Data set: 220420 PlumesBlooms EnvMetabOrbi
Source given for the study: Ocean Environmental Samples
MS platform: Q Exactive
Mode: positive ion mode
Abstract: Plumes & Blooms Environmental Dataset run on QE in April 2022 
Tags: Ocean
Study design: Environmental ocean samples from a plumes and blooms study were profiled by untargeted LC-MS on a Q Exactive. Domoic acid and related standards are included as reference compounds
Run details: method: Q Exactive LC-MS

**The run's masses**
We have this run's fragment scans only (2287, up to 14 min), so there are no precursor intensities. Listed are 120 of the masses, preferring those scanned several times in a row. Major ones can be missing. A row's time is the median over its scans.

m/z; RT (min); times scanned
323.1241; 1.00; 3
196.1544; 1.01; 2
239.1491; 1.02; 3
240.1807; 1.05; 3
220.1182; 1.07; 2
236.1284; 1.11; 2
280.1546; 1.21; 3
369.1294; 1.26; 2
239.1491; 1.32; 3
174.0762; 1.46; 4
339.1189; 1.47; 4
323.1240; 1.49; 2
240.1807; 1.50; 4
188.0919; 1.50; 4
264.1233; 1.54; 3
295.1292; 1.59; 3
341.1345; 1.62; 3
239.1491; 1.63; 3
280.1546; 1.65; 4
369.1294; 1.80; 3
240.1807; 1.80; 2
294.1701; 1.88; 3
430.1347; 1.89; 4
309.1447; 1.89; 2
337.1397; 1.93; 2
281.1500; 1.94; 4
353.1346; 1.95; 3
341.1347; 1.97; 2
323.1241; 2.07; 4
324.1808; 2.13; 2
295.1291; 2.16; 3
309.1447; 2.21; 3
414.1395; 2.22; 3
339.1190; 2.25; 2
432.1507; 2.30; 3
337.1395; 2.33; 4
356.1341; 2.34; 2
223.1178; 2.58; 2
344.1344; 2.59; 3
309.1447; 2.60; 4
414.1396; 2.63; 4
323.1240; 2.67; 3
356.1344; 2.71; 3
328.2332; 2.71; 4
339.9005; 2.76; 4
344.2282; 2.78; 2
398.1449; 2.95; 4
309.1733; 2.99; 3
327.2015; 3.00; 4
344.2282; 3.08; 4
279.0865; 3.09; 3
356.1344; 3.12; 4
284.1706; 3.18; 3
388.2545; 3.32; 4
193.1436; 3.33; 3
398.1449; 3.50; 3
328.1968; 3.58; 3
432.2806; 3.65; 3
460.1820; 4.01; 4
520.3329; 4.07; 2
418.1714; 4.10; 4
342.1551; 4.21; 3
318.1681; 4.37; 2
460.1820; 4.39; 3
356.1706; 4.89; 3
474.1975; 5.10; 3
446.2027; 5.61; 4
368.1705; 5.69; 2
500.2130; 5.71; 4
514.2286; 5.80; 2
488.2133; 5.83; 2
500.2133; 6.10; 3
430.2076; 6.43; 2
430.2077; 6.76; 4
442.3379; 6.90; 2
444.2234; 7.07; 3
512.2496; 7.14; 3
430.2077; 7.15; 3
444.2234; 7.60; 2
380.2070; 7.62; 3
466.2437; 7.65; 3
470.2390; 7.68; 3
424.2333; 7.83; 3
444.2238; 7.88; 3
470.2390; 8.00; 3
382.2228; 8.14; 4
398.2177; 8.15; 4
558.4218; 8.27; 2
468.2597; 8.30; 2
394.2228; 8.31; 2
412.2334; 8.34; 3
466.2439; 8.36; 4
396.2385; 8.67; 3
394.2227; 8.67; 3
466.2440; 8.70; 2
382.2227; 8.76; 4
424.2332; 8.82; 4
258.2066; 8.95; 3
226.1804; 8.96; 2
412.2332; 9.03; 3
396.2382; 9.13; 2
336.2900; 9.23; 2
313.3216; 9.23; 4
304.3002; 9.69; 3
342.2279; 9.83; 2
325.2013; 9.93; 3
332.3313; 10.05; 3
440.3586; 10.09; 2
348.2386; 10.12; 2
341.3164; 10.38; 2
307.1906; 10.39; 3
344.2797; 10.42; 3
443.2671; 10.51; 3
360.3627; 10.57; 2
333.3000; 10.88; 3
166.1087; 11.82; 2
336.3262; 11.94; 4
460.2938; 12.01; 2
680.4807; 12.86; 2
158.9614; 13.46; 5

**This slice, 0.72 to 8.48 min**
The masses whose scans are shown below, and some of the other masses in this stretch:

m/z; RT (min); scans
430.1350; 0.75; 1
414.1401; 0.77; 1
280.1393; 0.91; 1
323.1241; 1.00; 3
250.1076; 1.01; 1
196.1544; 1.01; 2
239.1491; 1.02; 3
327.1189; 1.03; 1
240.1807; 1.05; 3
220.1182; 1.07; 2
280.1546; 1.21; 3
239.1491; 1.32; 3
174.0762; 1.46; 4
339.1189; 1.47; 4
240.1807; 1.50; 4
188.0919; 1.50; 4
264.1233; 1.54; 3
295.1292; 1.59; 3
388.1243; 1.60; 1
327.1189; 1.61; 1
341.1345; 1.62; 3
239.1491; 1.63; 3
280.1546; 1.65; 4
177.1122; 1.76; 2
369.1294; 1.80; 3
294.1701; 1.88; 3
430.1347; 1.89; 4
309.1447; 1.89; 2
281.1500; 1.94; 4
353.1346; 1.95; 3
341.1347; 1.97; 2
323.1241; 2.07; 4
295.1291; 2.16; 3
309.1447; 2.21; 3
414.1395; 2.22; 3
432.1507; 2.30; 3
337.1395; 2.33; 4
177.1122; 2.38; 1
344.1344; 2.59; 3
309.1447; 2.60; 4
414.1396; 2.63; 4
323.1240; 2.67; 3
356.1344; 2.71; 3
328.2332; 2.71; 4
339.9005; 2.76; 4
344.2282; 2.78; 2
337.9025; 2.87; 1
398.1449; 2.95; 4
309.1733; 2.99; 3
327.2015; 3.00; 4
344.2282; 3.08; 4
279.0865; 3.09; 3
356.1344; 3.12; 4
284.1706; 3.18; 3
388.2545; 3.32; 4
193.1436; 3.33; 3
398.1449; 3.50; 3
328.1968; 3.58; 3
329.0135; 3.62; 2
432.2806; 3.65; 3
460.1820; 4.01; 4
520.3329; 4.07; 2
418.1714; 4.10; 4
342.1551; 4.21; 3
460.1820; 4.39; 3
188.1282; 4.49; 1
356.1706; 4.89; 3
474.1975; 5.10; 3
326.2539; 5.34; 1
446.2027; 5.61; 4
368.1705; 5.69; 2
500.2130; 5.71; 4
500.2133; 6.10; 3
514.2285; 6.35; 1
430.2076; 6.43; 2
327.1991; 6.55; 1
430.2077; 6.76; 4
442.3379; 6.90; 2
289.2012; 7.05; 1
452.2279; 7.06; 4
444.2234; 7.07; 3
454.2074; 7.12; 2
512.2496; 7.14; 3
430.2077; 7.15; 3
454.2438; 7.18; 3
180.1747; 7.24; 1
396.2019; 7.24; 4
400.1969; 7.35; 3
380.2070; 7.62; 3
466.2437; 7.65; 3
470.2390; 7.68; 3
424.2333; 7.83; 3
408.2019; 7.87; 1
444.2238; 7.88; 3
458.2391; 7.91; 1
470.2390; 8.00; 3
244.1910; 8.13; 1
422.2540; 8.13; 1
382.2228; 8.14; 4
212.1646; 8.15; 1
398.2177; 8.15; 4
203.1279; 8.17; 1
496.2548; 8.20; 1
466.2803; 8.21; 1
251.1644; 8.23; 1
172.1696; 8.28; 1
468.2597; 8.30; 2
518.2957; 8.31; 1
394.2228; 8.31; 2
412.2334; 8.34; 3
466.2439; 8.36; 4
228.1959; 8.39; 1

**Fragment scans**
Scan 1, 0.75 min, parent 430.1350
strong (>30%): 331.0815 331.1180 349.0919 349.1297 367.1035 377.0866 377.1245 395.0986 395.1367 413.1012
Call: Ion C18H24NO11+, likely [M+NH4]+ of C18H20O11; structure open.
Fragment ions:
- 331.0815 C17H15O7+
- 349.0919 C17H17O8+
- 367.1035 C17H19O9+ loss of CH5NO2
- 377.0866 C18H17O9+ loss of 2 H2O + NH3
- 395.0986 C18H19O10+ loss of H2O + NH3

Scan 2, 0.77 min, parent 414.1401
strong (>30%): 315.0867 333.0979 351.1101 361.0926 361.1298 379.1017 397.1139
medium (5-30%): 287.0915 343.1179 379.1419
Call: Ion formula C18H24NO10+; adduct and structure open.
Fragment ions:
- 287.0915 C16H15O5+
- 315.0867 C17H15O6+
- 333.0979 C17H17O7+
- 361.0926 C18H17O8+ loss of 2 H2O + NH3
- 379.1017 C18H19O9+ loss of H2O + NH3
- 397.1139 C18H21O10+ loss of NH3

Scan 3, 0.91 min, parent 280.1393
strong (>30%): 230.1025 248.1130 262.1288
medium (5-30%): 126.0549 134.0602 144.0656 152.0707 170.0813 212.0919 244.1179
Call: Ion C11H22NO7+, likely [M+H]+ of C11H21NO7; structure open.
Fragment ions:
- 126.0549 C6H8NO2+
- 134.0602 C8H8NO+
- 144.0656 C6H10NO3+ loss of C5H12O4
- 152.0707 C8H10NO2+
- 170.0813 C8H12NO3+
- 212.0919 C10H14NO4+
- 230.1025 C10H16NO5+
- 244.1179 C11H18NO5+ loss of 2 H2O
- 248.1130 C10H18NO6+ loss of CH4O
- 262.1288 C11H20NO6+ loss of H2O

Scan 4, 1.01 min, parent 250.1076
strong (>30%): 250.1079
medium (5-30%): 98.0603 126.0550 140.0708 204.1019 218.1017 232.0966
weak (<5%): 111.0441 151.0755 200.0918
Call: Ion formula C13H16NO4+; adduct and structure open.
Fragment ions:
- 98.0603 C5H8NO+ loss of C8H8O3
- 111.0441 C6H7O2+ loss of C7H9NO2
- 126.0550 C6H8NO2+ loss of C7H8O2
- 140.0708 C7H10NO2+ loss of C6H6O2
- 151.0755 C9H11O2+ loss of C4H5NO2
- 200.0918 C9H14NO4+ loss of C4H2
- 204.1019 C12H14NO2+ loss of CH2O2
- 232.0966 C13H14NO3+ loss of H2O
- 250.1079 C13H16NO4+ (precursor)

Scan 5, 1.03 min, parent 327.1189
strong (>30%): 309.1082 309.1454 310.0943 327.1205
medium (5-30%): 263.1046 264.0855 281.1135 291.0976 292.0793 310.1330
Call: Ion formula C14H19N2O7+; adduct and structure open. Class: Carboxylic acids and derivatives.
Fragment ions:
- 281.1135 C13H17N2O5+ loss of CH2O2
- 291.0976 C14H15N2O5+ loss of 2 H2O
- 309.1082 C14H17N2O6+ loss of H2O
- 327.1205 C14H19N2O7+ (precursor)

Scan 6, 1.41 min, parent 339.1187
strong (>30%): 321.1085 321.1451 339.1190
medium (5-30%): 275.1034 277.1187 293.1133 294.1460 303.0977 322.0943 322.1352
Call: Ion formula C15H19N2O7+; adduct and structure open.
Fragment ions:
- 275.1034 C14H15N2O4+ loss of CH2O2 + H2O
- 277.1187 C14H17N2O4+ loss of CH2O3
- 293.1133 C14H17N2O5+ loss of CH2O2
- 303.0977 C15H15N2O5+ loss of 2 H2O
- 321.1085 C15H17N2O6+ loss of H2O
- 339.1190 C15H19N2O7+ (precursor)

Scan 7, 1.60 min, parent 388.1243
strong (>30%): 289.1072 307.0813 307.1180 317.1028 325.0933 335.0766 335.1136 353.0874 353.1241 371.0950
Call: Ion C16H22NO10+, likely [M+NH4]+ of C16H18O10; structure open.
Fragment ions:
- 307.0813 C15H15O7+
- 335.0766 C16H15O8+ loss of 2 H2O + NH3
- 353.0874 C16H17O9+ loss of H2O + NH3

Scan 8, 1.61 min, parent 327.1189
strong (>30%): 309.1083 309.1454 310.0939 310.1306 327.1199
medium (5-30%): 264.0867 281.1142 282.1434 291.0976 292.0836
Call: Ion formula C14H19N2O7+; adduct and structure open.
Fragment ions:
- 264.0867 C13H14NO5+ loss of CH5NO2
- 281.1142 C13H17N2O5+ loss of CH2O2
- 291.0976 C14H15N2O5+ loss of 2 H2O
- 309.1083 C14H17N2O6+ loss of H2O
- 327.1199 C14H19N2O7+ (precursor)

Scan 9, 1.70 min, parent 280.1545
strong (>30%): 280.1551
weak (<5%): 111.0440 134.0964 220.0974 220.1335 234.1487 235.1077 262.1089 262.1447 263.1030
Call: Ion formula C15H22NO4+; adduct and structure open.
Fragment ions:
- 111.0440 C6H7O2+ loss of C9H15NO2
- 134.0964 C9H12N+ loss of C6H10O4
- 220.0974 C12H14NO3+ loss of C3H8O
- 220.1335 C13H18NO2+ loss of C2H4O2
- 234.1487 C14H20NO2+ loss of CH2O2
- 262.1447 C15H20NO3+ loss of H2O
- 280.1551 C15H22NO4+ (precursor)

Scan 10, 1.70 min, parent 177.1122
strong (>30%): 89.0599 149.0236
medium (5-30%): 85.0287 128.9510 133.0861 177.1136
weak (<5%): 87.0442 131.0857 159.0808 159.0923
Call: Ion formula C8H17O4+; adduct and structure open.
Fragment ions:
- 85.0287 C4H5O2+
- 87.0442 C4H7O2+ loss of C4H10O2
- 89.0599 C4H9O2+ loss of C4H8O2
- 133.0861 C6H13O3+ loss of C2H4O
- 177.1136 C8H17O4+ (precursor)

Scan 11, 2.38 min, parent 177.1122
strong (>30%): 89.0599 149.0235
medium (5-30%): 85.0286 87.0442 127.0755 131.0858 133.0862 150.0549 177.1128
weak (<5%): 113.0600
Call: Ion formula C8H17O4+; adduct and structure open.
Fragment ions:
- 85.0286 C4H5O2+
- 87.0442 C4H7O2+ loss of C4H10O2
- 89.0599 C4H9O2+ loss of C4H8O2
- 113.0600 C6H9O2+
- 127.0755 C7H11O2+
- 133.0862 C6H13O3+ loss of C2H4O
- 177.1128 C8H17O4+ (precursor)

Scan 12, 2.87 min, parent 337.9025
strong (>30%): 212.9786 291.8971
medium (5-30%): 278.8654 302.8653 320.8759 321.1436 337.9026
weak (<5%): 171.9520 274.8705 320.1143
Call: [M+H]+ of C9H9Br2NO3. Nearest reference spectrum 3,5-Dibromo-L-tyrosine, NC(Cc1cc(Br)c(O)c(Br)c1)C(=O)O; the fit is partial, so an isomer is as likely. Compound class: Carboxylic acids and derivatives.
Fragment ions:
- 212.9786 C8H8BrNO+•
- 278.8654 C7H5Br2O2+ loss of C2H5NO
- 291.8971 C8H8Br2NO+ loss of CH2O2
- 337.9026 C9H10Br2NO3+ (precursor)

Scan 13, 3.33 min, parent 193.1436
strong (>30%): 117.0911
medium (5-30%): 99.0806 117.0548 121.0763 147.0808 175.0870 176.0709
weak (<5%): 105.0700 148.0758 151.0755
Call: Ion C9H21O4+, likely [M+H]+ of C9H20O4; structure open.
Fragment ions:
- 99.0806 C6H11O+
- 105.0700 C8H9+
- 117.0911 C6H13O2+ loss of C3H8O2

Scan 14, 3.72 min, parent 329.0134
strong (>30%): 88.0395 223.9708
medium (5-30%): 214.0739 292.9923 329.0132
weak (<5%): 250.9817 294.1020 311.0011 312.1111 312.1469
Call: Ion C12H14BrN2O4+, likely [M+H]+ of C12H13BrN2O4; structure open. Class: Carboxylic acids and derivatives.
Fragment ions:
- 88.0395 C3H6NO2+
- 223.9708 C9H7BrNO+ loss of C3H7NO3
- 292.9923 C12H10BrN2O2+ loss of 2 H2O
- 329.0132 C12H14BrN2O4+ (precursor)

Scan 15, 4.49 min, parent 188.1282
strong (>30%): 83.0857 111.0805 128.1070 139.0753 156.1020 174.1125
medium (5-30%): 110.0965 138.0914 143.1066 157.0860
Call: Ion C9H18NO3+, likely [M+H]+ of C9H17NO3; structure open. Class: Fatty Acyls.
Fragment ions:
- 83.0857 C6H11+ loss of C3H7NO3
- 110.0965 C7H12N+ loss of C2H6O3
- 111.0805 C7H11O+ loss of C2H7NO2
- 128.1070 C7H14NO+ loss of C2H4O2
- 138.0914 C8H12NO+
- 139.0753 C8H11O2+
- 143.1066 C8H15O2+ loss of CH3NO
- 156.1020 C8H14NO2+ loss of CH4O
- 157.0860 C8H13O3+ loss of CH5N
- 174.1125 C8H16NO3+ loss of CH2
Ranked candidates for C9H17NO3 [M+H]+:
- methyl 8-amino-8-oxooctanoate, COC(=O)CCCCCCC(N)=O (35%)
- 9-amino-9-oxononanoic acid, NC(=O)CCCCCCCC(=O)O (4%)
- none of these (61%)

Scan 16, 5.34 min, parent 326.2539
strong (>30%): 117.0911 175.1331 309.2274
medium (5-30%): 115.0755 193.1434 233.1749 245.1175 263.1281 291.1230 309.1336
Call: Ion C15H36NO6+, likely [M+NH4]+ of C15H32O6; structure open. Class: Organooxygen compounds.
Fragment ions:
- 115.0755 C6H11O2+
- 117.0911 C6H13O2+
- 175.1331 C9H19O3+
- 193.1434 C9H21O4+ loss of C6H15NO2
- 233.1749 C12H25O4+
- 309.2274 C15H33O6+ loss of NH3

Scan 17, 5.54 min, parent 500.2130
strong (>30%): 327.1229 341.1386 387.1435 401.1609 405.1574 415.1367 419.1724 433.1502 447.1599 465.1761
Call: Ion C23H34NO11+, likely [M+NH4]+ of C23H30O11; structure open.
Fragment ions:
- 341.1386 C20H21O5+
- 387.1435 C21H23O7+
- 401.1609 C22H25O7+
- 433.1502 C22H25O9+
- 465.1761 C23H29O10+ loss of H2O + NH3

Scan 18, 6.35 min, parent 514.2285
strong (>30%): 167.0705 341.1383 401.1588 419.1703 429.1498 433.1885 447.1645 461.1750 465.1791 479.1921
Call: Ion C24H36NO11+, likely [M+NH4]+ of C24H32O11; structure open.
Fragment ions:
- 167.0705 C9H11O3+
- 401.1588 C22H25O7+
- 419.1703 C22H27O8+
- 447.1645 C23H27O9+
- 479.1921 C24H31O10+ loss of H2O + NH3

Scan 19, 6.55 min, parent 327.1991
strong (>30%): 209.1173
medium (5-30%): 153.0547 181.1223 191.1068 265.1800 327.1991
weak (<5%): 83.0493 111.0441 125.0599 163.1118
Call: The ion is best explained as C18H31O3S+.
Fragment ions:
- 153.0547 C8H9O3+ loss of C10H22S
- 181.1223 C11H17O2+ loss of C7H14OS
- 191.1068 C12H15O2+
- 209.1173 C12H17O3+ loss of C6H14S
- 265.1800 C16H25O3+ loss of C2H6S
- 327.1991 C18H31O3S+ (precursor)

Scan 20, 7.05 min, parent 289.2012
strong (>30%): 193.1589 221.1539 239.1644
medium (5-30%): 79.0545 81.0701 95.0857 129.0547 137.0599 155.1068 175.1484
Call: Ion C15H29O5+, likely [M+H]+ of C15H28O5; structure open.
Fragment ions:
- 79.0545 C6H7+
- 81.0701 C6H9+
- 95.0857 C7H11+ loss of C8H18O5
- 129.0547 C6H9O3+ loss of C9H20O2
- 137.0599 C8H9O2+
- 155.1068 C9H15O2+ loss of C6H14O3
- 175.1484 C13H19+
- 193.1589 C13H21O+
- 221.1539 C14H21O2+
- 239.1644 C14H23O3+

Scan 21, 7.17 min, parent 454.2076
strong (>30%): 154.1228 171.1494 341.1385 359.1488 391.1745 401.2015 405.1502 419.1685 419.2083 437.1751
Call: Ion formula C22H32NO9+; adduct and structure open.
Fragment ions:
- 154.1228 C9H16NO+
- 341.1385 C20H21O5+
- 359.1488 C20H23O6+
- 391.1745 C21H27O7+ loss of CH5NO2

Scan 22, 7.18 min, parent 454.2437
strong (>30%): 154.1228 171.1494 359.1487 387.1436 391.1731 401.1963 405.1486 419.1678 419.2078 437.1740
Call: Ion formula C23H36NO8+; adduct and structure open.
Fragment ions:
- 154.1228 C9H16NO+
- 359.1487 C20H23O6+
- 401.1963 C23H29O6+ loss of 2 H2O + NH3
- 419.2078 C23H31O7+ loss of H2O + NH3

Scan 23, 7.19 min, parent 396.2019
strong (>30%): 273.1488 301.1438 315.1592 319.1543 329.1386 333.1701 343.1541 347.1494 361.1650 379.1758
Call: Ion C20H30NO7+, likely [M+NH4]+ of C20H26O7; structure open.
Fragment ions:
- 273.1488 C17H21O3+ loss of C3H9NO4
- 301.1438 C18H21O4+
- 315.1592 C19H23O4+
- 319.1543 C18H23O5+ loss of C2H7NO2
- 329.1386 C19H21O5+
- 333.1701 C19H25O5+ loss of CH5NO2
- 343.1541 C20H23O5+ loss of 2 H2O + NH3
- 347.1494 C19H23O6+
- 361.1650 C20H25O6+ loss of H2O + NH3
- 379.1758 C20H27O7+ loss of NH3

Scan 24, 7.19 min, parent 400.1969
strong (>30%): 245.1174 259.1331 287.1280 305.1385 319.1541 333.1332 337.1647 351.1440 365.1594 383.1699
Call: Ion C19H30NO8+, likely [M+NH4]+ of C19H26O8; structure open.
Fragment ions:
- 259.1331 C16H19O3+
- 287.1280 C17H19O4+
- 305.1385 C17H21O5+
- 319.1541 C18H23O5+
- 333.1332 C18H21O6+
- 337.1647 C18H25O6+ loss of CH5NO2
- 351.1440 C18H23O7+
- 365.1594 C19H25O7+ loss of H2O + NH3
- 383.1699 C19H27O8+ loss of NH3

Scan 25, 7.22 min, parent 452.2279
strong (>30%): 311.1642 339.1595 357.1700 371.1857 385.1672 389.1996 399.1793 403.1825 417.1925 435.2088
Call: Ion C23H34NO8+, likely [M+NH4]+ of C23H30O8; structure open.
Fragment ions:
- 311.1642 C20H23O3+
- 339.1595 C21H23O4+
- 357.1700 C21H25O5+
- 371.1857 C22H27O5+
- 417.1925 C23H29O7+ loss of H2O + NH3

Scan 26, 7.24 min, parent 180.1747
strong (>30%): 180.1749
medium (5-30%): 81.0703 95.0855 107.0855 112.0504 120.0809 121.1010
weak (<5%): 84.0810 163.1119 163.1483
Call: Ion formula C12H22N+; adduct and structure open.
Fragment ions:
- 81.0703 C6H9+ loss of C6H13N
- 84.0810 C5H10N+ loss of C7H12
- 95.0855 C7H11+ loss of C5H11N
- 107.0855 C8H11+ loss of C4H11N
- 121.1010 C9H13+ loss of C3H9N
- 163.1483 C12H19+ loss of NH3
- 180.1749 C12H22N+ (precursor)

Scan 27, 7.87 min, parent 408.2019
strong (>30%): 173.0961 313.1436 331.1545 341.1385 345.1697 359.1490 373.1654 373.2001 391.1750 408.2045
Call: Ion formula C21H30NO7+; adduct and structure open.
Fragment ions:
- 173.0961 C12H13O+
- 313.1436 C19H21O4+
- 331.1545 C19H23O5+ loss of C2H7NO2
- 341.1385 C20H21O5+
- 345.1697 C20H25O5+ loss of CH5NO2
- 359.1490 C20H23O6+
- 373.1654 C21H25O6+ loss of H2O + NH3
- 391.1750 C21H27O7+ loss of NH3
- 408.2045 C21H30NO7+ (precursor)

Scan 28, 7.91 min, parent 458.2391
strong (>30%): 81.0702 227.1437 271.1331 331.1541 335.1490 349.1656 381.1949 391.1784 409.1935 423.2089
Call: Ion C22H36NO9+, likely [M+NH4]+ of C22H32O9; structure open.
Fragment ions:
- 81.0702 C6H9+
- 227.1437 C16H19O+
- 331.1541 C19H23O5+
- 349.1656 C19H25O6+

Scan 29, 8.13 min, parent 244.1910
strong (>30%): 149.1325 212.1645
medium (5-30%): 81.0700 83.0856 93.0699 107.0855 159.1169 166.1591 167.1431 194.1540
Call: Ion formula C13H26NO3+; adduct and structure open. Class: Fatty Acyls.
Fragment ions:
- 81.0700 C6H9+ loss of C7H17NO3
- 83.0856 C6H11+ loss of C7H15NO3
- 93.0699 C7H9+
- 107.0855 C8H11+
- 149.1325 C11H17+
- 159.1169 C12H15+
- 166.1591 C11H20N+ loss of C2H6O3
- 167.1431 C11H19O+ loss of C2H7NO2
- 194.1540 C12H20NO+
- 212.1645 C12H22NO2+ loss of CH4O

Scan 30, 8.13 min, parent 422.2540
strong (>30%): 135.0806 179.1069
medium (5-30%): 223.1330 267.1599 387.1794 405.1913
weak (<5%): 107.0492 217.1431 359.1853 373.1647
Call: Ion C23H36NO6+, likely [M+NH4]+ of C23H32O6; structure open. Class: Benzene and substituted derivatives.
Fragment ions:
- 135.0806 C9H11O+
- 179.1069 C11H15O2+
- 223.1330 C13H19O3+ loss of C10H17NO3
- 267.1599 C15H23O4+ loss of C8H13NO2
Ranked candidates for C23H32O6 [M+NH4]+:
- CC(C)(c1ccc(OCCOCCO)cc1)c1ccc(OCCOCCO)cc1 (18%)
- CC(C)(c1ccc(OCCO)cc1)c1ccc(OCCOCCOCCO)cc1 (in silico) (18%)
- none of these (64%)

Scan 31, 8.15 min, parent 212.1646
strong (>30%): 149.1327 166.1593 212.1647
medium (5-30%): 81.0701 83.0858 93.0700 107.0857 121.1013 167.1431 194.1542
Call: Ion formula C12H22NO2+; adduct and structure open.
Fragment ions:
- 81.0701 C6H9+ loss of C6H13NO2
- 83.0858 C6H11+ loss of C6H11NO2
- 93.0700 C7H9+ loss of C5H13NO2
- 107.0857 C8H11+ loss of C4H11NO2
- 121.1013 C9H13+ loss of C3H9NO2
- 149.1327 C11H17+ loss of CH5NO2
- 166.1593 C11H20N+ loss of CH2O2
- 167.1431 C11H19O+ loss of CH3NO
- 194.1542 C12H20NO+ loss of H2O
- 212.1647 C12H22NO2+ (precursor)

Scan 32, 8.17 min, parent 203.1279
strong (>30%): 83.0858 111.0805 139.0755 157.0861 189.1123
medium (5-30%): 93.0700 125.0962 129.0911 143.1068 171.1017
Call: Ion C10H19O4+, likely [M+H]+ of C10H18O4; structure open. Class: Fatty Acyls.
Fragment ions:
- 83.0858 C6H11+ loss of C4H8O4
- 93.0700 C7H9+
- 111.0805 C7H11O+ loss of C3H8O3
- 125.0962 C8H13O+ loss of C2H6O3
- 129.0911 C7H13O2+ loss of C3H6O2
- 139.0755 C8H11O2+
- 143.1068 C8H15O2+ loss of C2H4O2
- 157.0861 C8H13O3+ loss of C2H6O
- 171.1017 C9H15O3+ loss of CH4O
- 189.1123 C9H17O4+ loss of CH2
Ranked candidates for C10H18O4 [M+H]+:
- 8-ethoxy-8-oxooctanoic acid, CCOC(=O)CCCCCCC(=O)O (18%)
- Dimethyl suberate, COC(=O)CCCCCCC(=O)OC (13%)
- Sebacic acid, O=C(O)CCCCCCCCC(=O)O (9%)
- COC(=O)CCCCCCCC(=O)O (8%)
- none of these (52%)

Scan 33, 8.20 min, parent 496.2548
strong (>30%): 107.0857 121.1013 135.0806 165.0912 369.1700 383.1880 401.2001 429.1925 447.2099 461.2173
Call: Ion formula C25H38NO9+; adduct and structure open.
Fragment ions:
- 107.0857 C8H11+
- 121.1013 C9H13+
- 135.0806 C9H11O+
- 165.0912 C10H13O2+
- 369.1700 C22H25O5+
- 429.1925 C24H29O7+
- 461.2173 C25H33O8+ loss of H2O + NH3

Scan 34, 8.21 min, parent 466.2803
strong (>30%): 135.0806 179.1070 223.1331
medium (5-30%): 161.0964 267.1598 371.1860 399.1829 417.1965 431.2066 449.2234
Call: Ion C25H40NO7+, likely [M+NH4]+ of C25H36O7; structure open. Class: Benzene and substituted derivatives.
Fragment ions:
- 135.0806 C9H11O+
- 161.0964 C11H13O+
- 179.1070 C11H15O2+
- 223.1331 C13H19O3+
- 267.1598 C15H23O4+ loss of C10H17NO3
- 371.1860 C22H27O5+
Ranked candidates for C25H36O7 [M+NH4]+:
- CC(C)(c1ccc(OCCOCCO)cc1)c1ccc(OCCOCCOCCO)cc1 (in silico) (13%)
- CC(C)(c1ccc(OCCOCCO)cc1)c1ccc(OCCOCCO)c(CCO)c1 (5%)
- none of these (82%)

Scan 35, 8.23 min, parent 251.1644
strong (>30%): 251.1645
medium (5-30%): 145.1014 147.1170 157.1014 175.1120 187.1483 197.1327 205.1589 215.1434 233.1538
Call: Ion C15H23O3+, likely [M+H]+ of C15H22O3; structure open.
Fragment ions:
- 145.1014 C11H13+ loss of C4H10O3
- 147.1170 C11H15+ loss of C4H8O3
- 157.1014 C12H13+
- 175.1120 C12H15O+ loss of C3H8O2
- 187.1483 C14H19+ loss of CH2O2 + H2O
- 197.1327 C15H17+ loss of 3 H2O
- 205.1589 C14H21O+ loss of CH2O2
- 215.1434 C15H19O+ loss of 2 H2O
- 233.1538 C15H21O2+ loss of H2O
- 251.1645 C15H23O3+ (precursor)

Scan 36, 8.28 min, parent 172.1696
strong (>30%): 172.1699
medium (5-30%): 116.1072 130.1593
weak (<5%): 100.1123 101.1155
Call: Ion C10H22NO+, likely [M+H]+ of C10H21NO; structure open. Class: Carboxylic acids and derivatives.
Fragment ions:
- 116.1072 C6H14NO+ loss of C4H8
- 130.1593 C8H20N+ loss of C2H2O
- 172.1699 C10H22NO+ (precursor)
Ranked candidates for C10H21NO [M+H]+:
- N,N-Dibutylacetamide, CCCCN(CCCC)C(C)=O (28%)
- none of these (72%)

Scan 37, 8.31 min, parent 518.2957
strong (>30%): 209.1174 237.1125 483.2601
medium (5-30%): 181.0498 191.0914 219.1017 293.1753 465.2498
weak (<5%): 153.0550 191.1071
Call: Ion C25H44NO10+, likely [M+NH4]+ of C25H40O10; structure open.
Fragment ions:
- 153.0550 C8H9O3+
- 181.0498 C9H9O4+
- 191.0914 C8H15O5+
- 191.1071 C12H15O2+
- 209.1174 C12H17O3+
- 219.1017 C13H15O3+
- 237.1125 C13H17O4+
- 293.1753 C17H25O4+
- 465.2498 C25H37O8+ loss of 2 H2O + NH3
- 483.2601 C25H39O9+ loss of H2O + NH3

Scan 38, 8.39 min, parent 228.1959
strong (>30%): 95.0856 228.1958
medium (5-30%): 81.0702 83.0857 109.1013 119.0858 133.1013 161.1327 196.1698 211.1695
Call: Ion C13H26NO2+, likely [M+H]+ of C13H25NO2; structure open.
Fragment ions:
- 81.0702 C6H9+ loss of C7H17NO2
- 83.0857 C6H11+ loss of C7H15NO2
- 95.0856 C7H11+ loss of C6H15NO2
- 109.1013 C8H13+ loss of C5H13NO2
- 119.0858 C9H11+
- 133.1013 C10H13+
- 161.1327 C12H17+
- 196.1698 C12H22NO+ loss of CH4O
- 211.1695 C13H23O2+ loss of NH3
- 228.1958 C13H26NO2+ (precursor)

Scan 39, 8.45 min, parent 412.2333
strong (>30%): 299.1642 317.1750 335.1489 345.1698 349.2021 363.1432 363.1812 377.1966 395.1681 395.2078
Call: Ion C21H34NO7+, likely [M+NH4]+ of C21H30O7; structure open.
Fragment ions:
- 299.1642 C19H23O3+
- 317.1750 C19H25O4+
- 335.1489 C18H23O6+
- 345.1698 C20H25O5+
- 349.2021 C20H29O5+ loss of CH5NO2
- 363.1812 C20H27O6+
- 377.1966 C21H29O6+ loss of H2O + NH3
- 395.2078 C21H31O7+ loss of NH3

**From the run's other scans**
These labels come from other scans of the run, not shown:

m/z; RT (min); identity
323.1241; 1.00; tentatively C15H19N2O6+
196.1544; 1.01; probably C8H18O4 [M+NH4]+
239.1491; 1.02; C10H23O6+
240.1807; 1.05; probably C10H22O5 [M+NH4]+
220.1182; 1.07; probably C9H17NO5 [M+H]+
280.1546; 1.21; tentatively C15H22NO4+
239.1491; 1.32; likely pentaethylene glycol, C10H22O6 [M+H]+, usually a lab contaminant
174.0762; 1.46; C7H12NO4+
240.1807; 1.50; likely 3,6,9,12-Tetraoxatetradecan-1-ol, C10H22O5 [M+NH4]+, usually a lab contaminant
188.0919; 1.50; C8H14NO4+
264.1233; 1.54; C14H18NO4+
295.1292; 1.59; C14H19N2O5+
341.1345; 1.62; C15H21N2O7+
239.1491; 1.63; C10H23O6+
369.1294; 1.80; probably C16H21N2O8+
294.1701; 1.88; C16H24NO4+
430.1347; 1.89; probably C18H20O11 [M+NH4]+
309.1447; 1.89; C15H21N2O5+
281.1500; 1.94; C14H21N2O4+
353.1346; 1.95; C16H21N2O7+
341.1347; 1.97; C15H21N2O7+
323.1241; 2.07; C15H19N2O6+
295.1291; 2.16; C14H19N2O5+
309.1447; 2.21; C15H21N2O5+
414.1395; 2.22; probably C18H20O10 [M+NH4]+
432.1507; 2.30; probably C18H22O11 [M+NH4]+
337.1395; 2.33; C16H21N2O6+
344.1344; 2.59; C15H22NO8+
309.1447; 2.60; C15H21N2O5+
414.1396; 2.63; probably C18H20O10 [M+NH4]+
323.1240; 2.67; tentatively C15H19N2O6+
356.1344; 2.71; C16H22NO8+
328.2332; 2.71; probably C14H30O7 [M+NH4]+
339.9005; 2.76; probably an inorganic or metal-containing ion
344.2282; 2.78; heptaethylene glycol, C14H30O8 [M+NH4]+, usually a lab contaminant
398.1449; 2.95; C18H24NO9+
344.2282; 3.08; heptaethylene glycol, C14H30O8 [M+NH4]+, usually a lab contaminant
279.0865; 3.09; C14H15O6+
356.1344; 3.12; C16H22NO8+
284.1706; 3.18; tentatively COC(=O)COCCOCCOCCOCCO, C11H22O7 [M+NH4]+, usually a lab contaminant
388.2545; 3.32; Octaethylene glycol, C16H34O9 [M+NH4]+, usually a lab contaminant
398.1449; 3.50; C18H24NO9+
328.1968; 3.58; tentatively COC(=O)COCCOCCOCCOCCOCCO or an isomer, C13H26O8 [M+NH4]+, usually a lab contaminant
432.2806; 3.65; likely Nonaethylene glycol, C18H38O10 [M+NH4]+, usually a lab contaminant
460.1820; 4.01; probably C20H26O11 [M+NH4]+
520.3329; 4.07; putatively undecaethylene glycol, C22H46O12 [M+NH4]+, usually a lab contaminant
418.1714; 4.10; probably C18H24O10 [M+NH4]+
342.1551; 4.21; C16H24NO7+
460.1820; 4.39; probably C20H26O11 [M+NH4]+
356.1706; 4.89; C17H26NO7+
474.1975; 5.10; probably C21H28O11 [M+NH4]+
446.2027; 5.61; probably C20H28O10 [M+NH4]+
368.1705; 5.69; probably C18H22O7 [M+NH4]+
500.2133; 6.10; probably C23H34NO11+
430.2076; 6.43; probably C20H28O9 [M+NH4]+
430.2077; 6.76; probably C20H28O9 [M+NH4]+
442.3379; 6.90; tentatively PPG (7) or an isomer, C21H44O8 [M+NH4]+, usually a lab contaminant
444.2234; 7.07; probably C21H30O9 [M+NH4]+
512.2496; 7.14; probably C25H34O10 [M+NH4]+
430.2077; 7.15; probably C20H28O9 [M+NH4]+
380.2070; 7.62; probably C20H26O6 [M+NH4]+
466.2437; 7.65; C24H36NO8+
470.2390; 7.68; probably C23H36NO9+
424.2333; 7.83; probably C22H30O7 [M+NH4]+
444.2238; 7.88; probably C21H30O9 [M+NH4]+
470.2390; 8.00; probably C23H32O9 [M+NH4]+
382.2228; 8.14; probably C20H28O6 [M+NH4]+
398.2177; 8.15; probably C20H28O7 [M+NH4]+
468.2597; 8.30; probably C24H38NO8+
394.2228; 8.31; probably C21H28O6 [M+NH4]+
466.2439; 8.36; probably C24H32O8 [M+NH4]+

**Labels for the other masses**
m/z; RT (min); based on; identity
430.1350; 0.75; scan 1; probably C18H20O11 [M+NH4]+
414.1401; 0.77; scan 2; C18H24NO10+
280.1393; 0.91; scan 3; probably C11H21NO7 [M+H]+
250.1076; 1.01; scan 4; C13H16NO4+
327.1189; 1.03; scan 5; C14H19N2O7+
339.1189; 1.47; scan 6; C15H19N2O7+
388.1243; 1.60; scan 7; probably C16H18O10 [M+NH4]+
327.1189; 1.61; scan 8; C14H19N2O7+
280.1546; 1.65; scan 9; C15H22NO4+
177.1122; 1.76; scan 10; C8H17O4+
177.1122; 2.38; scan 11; C8H17O4+
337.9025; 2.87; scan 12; tentatively 3,5-Dibromo-L-tyrosine or an isomer, C9H9Br2NO3 [M+H]+
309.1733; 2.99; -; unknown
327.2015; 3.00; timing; probably [M+H]+ of the molecule that gives 344.2282 (heptaethylene glycol), usually a lab contaminant
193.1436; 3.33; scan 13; probably C9H20O4 [M+H]+
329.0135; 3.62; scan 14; probably C12H13BrN2O4 [M+H]+
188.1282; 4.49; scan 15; probably C9H17NO3 [M+H]+
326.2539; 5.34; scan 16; probably C15H32O6 [M+NH4]+
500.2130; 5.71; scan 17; probably C23H30O11 [M+NH4]+
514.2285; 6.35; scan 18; probably C24H32O11 [M+NH4]+
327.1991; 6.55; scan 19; C18H31O3S+
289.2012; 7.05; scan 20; probably C15H28O5 [M+H]+
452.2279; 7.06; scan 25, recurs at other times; probably C23H30O8 [M+NH4]+ (perhaps background, or a peak's tail)
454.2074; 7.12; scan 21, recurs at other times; C22H32NO9+ (perhaps background, or a peak's tail)
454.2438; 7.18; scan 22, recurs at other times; C23H36NO8+ (perhaps background, or a peak's tail)
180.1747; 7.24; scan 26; C12H22N+
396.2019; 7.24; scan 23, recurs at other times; probably C20H26O7 [M+NH4]+ (perhaps background, or a peak's tail)
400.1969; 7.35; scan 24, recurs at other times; probably C19H26O8 [M+NH4]+ (perhaps background, or a peak's tail)
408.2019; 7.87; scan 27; C21H30NO7+
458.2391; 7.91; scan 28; probably C22H32O9 [M+NH4]+
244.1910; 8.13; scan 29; C13H26NO3+
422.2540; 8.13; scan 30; probably C23H32O6 [M+NH4]+
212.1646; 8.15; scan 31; C12H22NO2+
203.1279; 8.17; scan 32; probably C10H18O4 [M+H]+
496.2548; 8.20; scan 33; C25H38NO9+
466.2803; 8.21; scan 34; probably C25H36O7 [M+NH4]+
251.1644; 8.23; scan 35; probably C15H22O3 [M+H]+
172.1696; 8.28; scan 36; probably C10H21NO [M+H]+
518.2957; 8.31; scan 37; probably C25H40O10 [M+NH4]+
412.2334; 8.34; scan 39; probably C21H30O7 [M+NH4]+
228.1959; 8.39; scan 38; probably C13H25NO2 [M+H]+

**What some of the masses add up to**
- At 3.08 min, 2 masses probably come from one molecule, heptaethylene glycol (C14H30O8), usually a lab contaminant: 344.2282 [M+NH4]+ and 327.2015 [M+H]+.